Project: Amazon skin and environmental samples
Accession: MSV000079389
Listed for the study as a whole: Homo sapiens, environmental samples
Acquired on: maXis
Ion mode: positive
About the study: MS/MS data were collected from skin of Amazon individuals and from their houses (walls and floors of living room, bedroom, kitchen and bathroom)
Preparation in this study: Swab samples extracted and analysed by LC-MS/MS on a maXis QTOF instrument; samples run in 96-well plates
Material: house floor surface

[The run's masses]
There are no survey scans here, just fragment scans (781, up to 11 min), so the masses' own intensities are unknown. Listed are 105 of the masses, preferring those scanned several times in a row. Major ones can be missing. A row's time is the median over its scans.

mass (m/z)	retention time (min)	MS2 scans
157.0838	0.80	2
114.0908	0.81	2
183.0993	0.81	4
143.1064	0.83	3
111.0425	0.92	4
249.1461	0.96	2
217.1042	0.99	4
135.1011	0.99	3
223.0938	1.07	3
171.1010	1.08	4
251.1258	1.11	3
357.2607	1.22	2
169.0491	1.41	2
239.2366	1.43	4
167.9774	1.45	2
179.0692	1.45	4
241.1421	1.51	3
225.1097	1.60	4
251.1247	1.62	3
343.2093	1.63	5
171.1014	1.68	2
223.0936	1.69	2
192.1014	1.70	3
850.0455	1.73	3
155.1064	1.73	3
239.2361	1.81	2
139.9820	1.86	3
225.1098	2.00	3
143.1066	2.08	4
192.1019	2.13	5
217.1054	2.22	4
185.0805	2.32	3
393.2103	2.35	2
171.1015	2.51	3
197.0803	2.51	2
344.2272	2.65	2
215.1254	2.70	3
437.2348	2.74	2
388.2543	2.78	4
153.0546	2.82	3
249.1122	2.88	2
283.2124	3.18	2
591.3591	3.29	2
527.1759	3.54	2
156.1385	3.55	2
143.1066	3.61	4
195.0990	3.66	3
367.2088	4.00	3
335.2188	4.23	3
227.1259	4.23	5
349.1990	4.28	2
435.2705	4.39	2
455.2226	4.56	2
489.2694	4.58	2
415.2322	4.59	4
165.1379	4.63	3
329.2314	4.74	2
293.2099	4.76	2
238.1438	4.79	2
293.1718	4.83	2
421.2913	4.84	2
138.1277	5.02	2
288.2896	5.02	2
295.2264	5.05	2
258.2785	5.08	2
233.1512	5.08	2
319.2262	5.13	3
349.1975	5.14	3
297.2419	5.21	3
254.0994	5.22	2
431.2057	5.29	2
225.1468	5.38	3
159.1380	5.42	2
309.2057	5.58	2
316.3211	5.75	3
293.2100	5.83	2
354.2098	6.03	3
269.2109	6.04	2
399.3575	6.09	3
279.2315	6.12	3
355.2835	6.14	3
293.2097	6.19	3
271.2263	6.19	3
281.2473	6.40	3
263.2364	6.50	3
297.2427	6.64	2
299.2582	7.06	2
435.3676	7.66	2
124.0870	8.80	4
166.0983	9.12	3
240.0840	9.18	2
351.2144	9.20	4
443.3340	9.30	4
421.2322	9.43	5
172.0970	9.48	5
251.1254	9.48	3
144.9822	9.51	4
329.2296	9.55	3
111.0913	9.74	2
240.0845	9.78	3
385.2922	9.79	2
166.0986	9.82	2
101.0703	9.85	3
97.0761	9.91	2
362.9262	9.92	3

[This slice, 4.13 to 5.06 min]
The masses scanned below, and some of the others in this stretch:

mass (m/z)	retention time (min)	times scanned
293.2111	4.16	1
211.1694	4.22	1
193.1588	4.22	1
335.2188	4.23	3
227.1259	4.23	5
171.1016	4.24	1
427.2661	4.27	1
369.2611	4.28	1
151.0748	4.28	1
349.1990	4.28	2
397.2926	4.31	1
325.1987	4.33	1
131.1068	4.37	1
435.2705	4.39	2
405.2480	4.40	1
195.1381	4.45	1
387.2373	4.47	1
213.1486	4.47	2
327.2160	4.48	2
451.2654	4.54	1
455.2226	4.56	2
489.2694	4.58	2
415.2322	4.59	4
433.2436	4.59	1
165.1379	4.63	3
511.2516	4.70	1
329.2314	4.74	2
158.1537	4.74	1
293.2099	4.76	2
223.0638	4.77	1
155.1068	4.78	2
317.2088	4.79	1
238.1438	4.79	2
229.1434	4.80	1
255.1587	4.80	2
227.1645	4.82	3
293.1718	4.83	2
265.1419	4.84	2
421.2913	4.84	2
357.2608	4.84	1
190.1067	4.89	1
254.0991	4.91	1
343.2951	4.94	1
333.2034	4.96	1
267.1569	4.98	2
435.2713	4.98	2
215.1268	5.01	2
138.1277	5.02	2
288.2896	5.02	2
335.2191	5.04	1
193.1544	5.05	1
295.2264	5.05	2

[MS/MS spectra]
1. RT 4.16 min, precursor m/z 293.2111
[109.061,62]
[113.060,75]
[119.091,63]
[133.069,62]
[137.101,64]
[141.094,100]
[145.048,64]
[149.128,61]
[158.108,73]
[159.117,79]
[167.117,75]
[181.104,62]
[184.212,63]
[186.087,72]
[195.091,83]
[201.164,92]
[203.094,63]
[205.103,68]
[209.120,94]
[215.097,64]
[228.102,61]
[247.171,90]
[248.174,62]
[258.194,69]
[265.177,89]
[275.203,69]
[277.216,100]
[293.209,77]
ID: Composition C18H29O3+; not identified further. Much of the strong signal is not assigned to this ion.

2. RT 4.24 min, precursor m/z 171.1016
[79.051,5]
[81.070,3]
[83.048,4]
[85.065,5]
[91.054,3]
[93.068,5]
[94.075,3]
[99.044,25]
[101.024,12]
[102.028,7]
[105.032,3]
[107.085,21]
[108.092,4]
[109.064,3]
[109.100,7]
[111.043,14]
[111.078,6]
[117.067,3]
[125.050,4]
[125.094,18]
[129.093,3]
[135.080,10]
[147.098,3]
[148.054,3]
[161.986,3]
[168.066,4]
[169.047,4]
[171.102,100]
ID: Likely formula C9H14O3 ([M+H]+, ion C9H15O3+).
Peaks: 81.070 C6H9+ (C3H6O3 lost) | 83.048 C5H7O+ (C4H8O2 lost) | 85.065 C5H9O+ (C4H6O2 lost) | 91.054 C7H7+ | 99.044 C5H7O2+ (C4H8O lost) | 101.024 C4H5O3+ (C5H10 lost) | 107.085 C8H11+ (CH2O2 + H2O lost) | 109.064 C7H9O+ (C2H6O2 lost) | 109.100 C8H13+ (CH2O3 lost) | 135.080 C9H11O+ (2 H2O lost) | 171.102 C9H15O3+ precursor

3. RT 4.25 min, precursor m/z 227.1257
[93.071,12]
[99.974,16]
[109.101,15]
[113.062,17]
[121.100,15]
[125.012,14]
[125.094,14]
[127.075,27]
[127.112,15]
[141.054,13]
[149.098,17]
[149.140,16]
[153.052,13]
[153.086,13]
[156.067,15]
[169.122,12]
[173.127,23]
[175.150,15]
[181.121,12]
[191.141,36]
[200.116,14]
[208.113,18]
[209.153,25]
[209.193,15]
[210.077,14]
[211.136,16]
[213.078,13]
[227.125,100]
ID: Mass differences fit HCN to 200.116, CH2O2 to 181.121. Small ions: 149.140 C5H17N4O+, 109.101 C8H13+.

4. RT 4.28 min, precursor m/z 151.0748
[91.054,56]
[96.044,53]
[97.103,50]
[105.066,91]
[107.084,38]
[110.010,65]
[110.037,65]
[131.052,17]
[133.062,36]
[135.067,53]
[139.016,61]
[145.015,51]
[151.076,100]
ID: Likely formula C9H10O2 ([M+H]+, ion C9H11O2+).

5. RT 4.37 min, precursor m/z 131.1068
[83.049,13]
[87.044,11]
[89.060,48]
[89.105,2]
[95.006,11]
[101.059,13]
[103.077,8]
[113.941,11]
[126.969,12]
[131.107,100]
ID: Likely formula C7H14O2 ([M+H]+, ion C7H15O2+). Class: Fatty Acyls.
Peaks: 83.049 C5H7O+ | 87.044 C4H7O2+ (C3H8 lost) | 101.059 C5H9O2+ (C2H6 lost) | 131.107 C7H15O2+ precursor
Structure candidates for C7H14O2 [M+H]+, most likely first: Heptanoate, CCCCCCC(=O)O, p=0.27 | 2-methylhexanoic acid, CCCCC(C)C(=O)O, p=0.10 | CCCC(C)CC(=O)O, p=0.07 | CCC(C)CCC(=O)O, p=0.06 | Methyl hexanoate, CCCCCC(=O)OC, p=0.06 | something else, p=0.44

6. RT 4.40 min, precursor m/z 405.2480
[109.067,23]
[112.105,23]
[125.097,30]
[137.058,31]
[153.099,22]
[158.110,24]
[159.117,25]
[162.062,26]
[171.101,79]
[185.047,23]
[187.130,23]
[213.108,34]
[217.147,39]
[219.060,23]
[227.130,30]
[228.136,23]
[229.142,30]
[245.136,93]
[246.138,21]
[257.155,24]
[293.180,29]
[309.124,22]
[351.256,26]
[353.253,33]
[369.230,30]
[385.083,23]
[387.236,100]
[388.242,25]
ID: Composition C20H37O8+; not identified further. This scan alone may not settle the call.

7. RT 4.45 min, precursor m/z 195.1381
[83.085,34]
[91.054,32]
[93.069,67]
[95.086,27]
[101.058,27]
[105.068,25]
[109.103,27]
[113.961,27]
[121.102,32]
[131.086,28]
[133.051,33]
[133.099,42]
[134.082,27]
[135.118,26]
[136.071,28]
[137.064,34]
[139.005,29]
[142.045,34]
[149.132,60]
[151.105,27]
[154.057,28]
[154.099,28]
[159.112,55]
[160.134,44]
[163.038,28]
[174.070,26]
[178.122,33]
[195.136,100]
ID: Mass differences fit CH2O2 to 149.132. Small ions: 149.132 C11H17+, 95.086 C7H11+, 93.069 C7H9+, 91.054 C7H7+, 83.085 C6H11+. Often a marker: 91.054 (benzyl or tropylium); isomers are possible.

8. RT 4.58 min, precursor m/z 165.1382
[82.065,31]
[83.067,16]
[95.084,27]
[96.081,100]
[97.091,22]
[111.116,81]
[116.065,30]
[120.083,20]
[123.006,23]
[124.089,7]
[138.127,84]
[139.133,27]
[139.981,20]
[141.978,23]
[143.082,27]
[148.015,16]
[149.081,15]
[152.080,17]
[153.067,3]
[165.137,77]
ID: Likely formula C10H16N2 ([M+H]+, ion C10H17N2+). This scan alone may not settle the call.
Peaks: 82.065 C5H8N+ (C5H9N lost) | 96.081 C6H10N+ (C4H7N lost) | 111.116 C8H15+ (C2H2N2 lost) | 138.127 C9H16N+ (HCN lost) | 165.137 C10H17N2+ precursor
Structure candidates for C10H16N2 [M+H]+, most likely first: 2,5-diisocyano-2,5-dimethylhexane, [C-]#[N+]C(C)(C)CCC(C)(C)[N+]#[C-], p=0.28 | 1,8-diisocyanooctane, [C-]#[N+]CCCCCCCC[N+]#[C-], p=0.12 | 2,2,5,5-tetramethylhexanedinitrile, CC(C)(C#N)CCC(C)(C)C#N, p=0.09 | 2,5-diisocyano-2,4-dimethylhexane, [C-]#[N+]C(C)C(C)CC(C)(C)[N+]#[C-], p=0.04 | something else, p=0.47

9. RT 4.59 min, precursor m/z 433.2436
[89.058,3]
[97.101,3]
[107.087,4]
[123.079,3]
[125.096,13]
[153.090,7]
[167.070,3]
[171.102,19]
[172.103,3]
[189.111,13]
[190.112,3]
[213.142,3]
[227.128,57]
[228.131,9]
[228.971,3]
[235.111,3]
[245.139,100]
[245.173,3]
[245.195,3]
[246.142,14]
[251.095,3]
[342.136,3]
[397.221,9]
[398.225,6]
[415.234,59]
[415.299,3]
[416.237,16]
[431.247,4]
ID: Tentative composition C21H37O9+.
Peaks: 125.096 C8H13O+ | 153.090 C9H13O2+ | 171.102 C9H15O3+ | 189.111 C9H17O4+ | 227.128 C12H19O4+ | 245.139 C12H21O5+ | 397.221 C21H33O7+ (2 H2O lost) | 415.234 C21H35O8+ (H2O lost)

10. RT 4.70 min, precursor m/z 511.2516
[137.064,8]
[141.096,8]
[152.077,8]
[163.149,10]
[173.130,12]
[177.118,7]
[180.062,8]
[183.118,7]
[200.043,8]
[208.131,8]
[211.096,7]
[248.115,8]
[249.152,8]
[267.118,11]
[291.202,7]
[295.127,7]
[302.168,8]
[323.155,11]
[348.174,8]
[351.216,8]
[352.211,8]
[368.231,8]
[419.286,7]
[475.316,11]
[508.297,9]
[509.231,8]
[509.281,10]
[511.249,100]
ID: Tentative composition C24H40NaO10+. This ion alone may not settle the call.

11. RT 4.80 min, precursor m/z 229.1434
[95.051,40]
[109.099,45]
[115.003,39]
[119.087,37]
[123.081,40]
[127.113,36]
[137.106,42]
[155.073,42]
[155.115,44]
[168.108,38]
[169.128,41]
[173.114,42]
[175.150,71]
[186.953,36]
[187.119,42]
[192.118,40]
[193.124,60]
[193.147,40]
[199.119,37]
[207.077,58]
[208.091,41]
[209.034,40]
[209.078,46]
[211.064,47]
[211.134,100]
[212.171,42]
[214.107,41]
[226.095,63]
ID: Tentative composition C12H21O4+. Much of the strong signal is not assigned to this ion.

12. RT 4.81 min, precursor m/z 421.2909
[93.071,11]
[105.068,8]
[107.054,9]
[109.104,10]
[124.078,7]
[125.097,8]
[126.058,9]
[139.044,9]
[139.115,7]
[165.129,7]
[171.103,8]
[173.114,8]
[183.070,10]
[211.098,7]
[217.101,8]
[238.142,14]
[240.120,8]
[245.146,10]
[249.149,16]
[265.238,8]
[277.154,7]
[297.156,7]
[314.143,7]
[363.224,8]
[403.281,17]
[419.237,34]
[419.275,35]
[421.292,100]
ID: Mass differences fit H2O to 403.281. Small ions: 125.097 C8H13O+, 93.071 C7H9+.

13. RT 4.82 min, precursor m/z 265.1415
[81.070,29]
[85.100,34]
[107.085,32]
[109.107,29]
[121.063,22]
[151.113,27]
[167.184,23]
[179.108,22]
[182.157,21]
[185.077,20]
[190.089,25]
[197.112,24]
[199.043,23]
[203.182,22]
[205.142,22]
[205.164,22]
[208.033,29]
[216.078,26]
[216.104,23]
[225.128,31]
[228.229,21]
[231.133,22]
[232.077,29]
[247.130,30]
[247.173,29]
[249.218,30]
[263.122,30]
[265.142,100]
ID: Tentative composition C13H22NaO4+.

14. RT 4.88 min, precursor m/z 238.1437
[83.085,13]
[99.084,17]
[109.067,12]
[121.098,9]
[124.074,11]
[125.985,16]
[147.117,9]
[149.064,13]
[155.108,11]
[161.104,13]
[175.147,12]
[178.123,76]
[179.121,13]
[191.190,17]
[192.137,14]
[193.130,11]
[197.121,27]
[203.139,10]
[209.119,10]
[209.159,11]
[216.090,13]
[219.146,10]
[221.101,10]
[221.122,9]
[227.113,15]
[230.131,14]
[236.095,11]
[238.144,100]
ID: Tentative composition C13H20NO3+.

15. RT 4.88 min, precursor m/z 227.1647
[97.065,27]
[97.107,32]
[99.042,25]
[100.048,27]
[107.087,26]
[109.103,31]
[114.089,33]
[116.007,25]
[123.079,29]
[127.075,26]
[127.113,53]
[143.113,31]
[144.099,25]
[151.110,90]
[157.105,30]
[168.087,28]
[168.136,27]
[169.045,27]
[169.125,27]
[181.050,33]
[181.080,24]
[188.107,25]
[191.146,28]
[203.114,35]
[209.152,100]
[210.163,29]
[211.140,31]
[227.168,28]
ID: Composition C13H23O3+; not identified further. Much of the strong signal is not assigned to this ion.

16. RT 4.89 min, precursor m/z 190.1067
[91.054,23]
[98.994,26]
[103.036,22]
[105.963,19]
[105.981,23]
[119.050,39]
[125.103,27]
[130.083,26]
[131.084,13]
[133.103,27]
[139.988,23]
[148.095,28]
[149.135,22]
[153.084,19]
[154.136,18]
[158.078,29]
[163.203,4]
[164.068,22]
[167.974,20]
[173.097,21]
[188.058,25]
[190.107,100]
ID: Tentative composition C8H16NO4+. This scan alone may not settle the call. Much of the strong signal is not assigned to this ion.

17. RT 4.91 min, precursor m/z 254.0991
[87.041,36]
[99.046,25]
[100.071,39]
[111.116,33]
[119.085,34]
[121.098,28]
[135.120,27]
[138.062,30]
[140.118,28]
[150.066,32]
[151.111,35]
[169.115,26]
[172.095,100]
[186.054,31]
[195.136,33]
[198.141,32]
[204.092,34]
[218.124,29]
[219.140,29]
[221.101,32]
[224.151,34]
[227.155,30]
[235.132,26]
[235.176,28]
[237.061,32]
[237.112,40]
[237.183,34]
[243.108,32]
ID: Unknown.

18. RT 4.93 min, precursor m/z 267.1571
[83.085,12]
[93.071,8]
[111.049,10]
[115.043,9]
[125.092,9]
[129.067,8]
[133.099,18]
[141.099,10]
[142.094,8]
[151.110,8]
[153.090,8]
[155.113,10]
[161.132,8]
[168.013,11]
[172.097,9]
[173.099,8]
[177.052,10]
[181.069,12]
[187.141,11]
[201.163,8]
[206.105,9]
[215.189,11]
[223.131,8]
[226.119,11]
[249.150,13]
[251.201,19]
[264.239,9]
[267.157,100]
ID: Composition C13H24NaO4+; not identified further. This ion alone may not settle the call.

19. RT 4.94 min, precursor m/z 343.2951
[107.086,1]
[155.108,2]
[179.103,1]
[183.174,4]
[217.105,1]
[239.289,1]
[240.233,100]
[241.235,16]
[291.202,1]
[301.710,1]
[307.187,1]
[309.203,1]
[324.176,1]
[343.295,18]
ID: Composition C19H39N2O3+; not identified further. Class: Carboxylic acids and derivatives.
Peaks: 240.233 C15H30NO+ | 343.295 C19H39N2O3+ precursor

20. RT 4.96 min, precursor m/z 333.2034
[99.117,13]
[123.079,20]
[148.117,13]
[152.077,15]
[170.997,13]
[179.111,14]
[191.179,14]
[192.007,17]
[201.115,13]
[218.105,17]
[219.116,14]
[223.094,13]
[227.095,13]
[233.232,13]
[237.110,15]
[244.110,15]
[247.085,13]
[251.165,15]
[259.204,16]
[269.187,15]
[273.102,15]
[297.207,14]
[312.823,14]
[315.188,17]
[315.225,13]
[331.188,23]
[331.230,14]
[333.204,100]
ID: Tentative composition C18H30NaO4+. This ion alone may not settle the call.

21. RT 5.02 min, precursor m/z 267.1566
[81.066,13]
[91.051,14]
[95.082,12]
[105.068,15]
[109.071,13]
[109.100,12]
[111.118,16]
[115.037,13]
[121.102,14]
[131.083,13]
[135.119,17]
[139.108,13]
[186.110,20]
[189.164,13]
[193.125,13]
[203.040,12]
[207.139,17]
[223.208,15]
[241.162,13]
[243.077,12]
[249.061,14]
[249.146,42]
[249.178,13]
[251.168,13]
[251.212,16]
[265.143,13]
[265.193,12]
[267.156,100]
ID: Tentative composition C13H24NaO4+.

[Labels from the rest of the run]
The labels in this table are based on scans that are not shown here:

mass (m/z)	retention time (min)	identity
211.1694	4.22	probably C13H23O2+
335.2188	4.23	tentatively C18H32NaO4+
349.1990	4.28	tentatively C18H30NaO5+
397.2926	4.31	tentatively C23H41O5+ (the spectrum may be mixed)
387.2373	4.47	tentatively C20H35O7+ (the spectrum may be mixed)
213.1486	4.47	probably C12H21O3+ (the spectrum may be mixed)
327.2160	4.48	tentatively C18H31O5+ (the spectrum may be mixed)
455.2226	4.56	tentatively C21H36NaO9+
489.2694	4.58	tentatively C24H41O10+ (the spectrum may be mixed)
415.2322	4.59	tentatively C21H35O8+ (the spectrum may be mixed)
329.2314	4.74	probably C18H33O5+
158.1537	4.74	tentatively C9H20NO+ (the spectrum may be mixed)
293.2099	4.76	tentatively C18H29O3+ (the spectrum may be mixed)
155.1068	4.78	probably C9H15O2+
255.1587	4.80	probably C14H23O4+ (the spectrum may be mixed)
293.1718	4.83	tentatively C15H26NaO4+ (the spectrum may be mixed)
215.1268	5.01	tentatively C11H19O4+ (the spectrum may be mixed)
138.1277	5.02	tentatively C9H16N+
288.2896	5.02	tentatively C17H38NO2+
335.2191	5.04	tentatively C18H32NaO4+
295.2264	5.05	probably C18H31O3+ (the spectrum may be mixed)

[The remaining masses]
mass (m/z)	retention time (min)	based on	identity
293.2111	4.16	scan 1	probably C18H29O3+ (the spectrum may be mixed)
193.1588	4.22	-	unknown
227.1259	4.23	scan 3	unknown
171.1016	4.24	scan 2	probably C9H14O3 [M+H]+
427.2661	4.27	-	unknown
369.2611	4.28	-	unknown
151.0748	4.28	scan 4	probably C9H10O2 [M+H]+
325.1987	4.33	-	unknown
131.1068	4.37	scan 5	probably C7H14O2 [M+H]+
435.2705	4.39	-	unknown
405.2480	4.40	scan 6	probably C20H37O8+
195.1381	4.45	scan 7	unknown
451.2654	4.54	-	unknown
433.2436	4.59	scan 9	tentatively C21H37O9+
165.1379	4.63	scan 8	probably C10H16N2 [M+H]+
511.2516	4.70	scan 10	tentatively C24H40NaO10+
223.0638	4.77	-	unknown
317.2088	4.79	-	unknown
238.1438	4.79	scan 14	tentatively C13H20NO3+
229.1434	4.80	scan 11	tentatively C12H21O4+ (the spectrum may be mixed)
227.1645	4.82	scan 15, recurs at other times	probably C13H23O3+ (the spectrum may be mixed) (perhaps background, or a peak's tail)
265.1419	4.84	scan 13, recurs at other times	tentatively C13H22NaO4+ (perhaps background, or a peak's tail)
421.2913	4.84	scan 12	unknown
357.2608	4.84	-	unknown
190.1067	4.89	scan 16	tentatively C8H16NO4+ (the spectrum may be mixed)
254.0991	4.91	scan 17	unknown
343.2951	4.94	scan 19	C19H39N2O3+
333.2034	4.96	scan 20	tentatively C18H30NaO4+
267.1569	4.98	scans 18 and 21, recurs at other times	probably C13H24NaO4+ (perhaps background, or a peak's tail)
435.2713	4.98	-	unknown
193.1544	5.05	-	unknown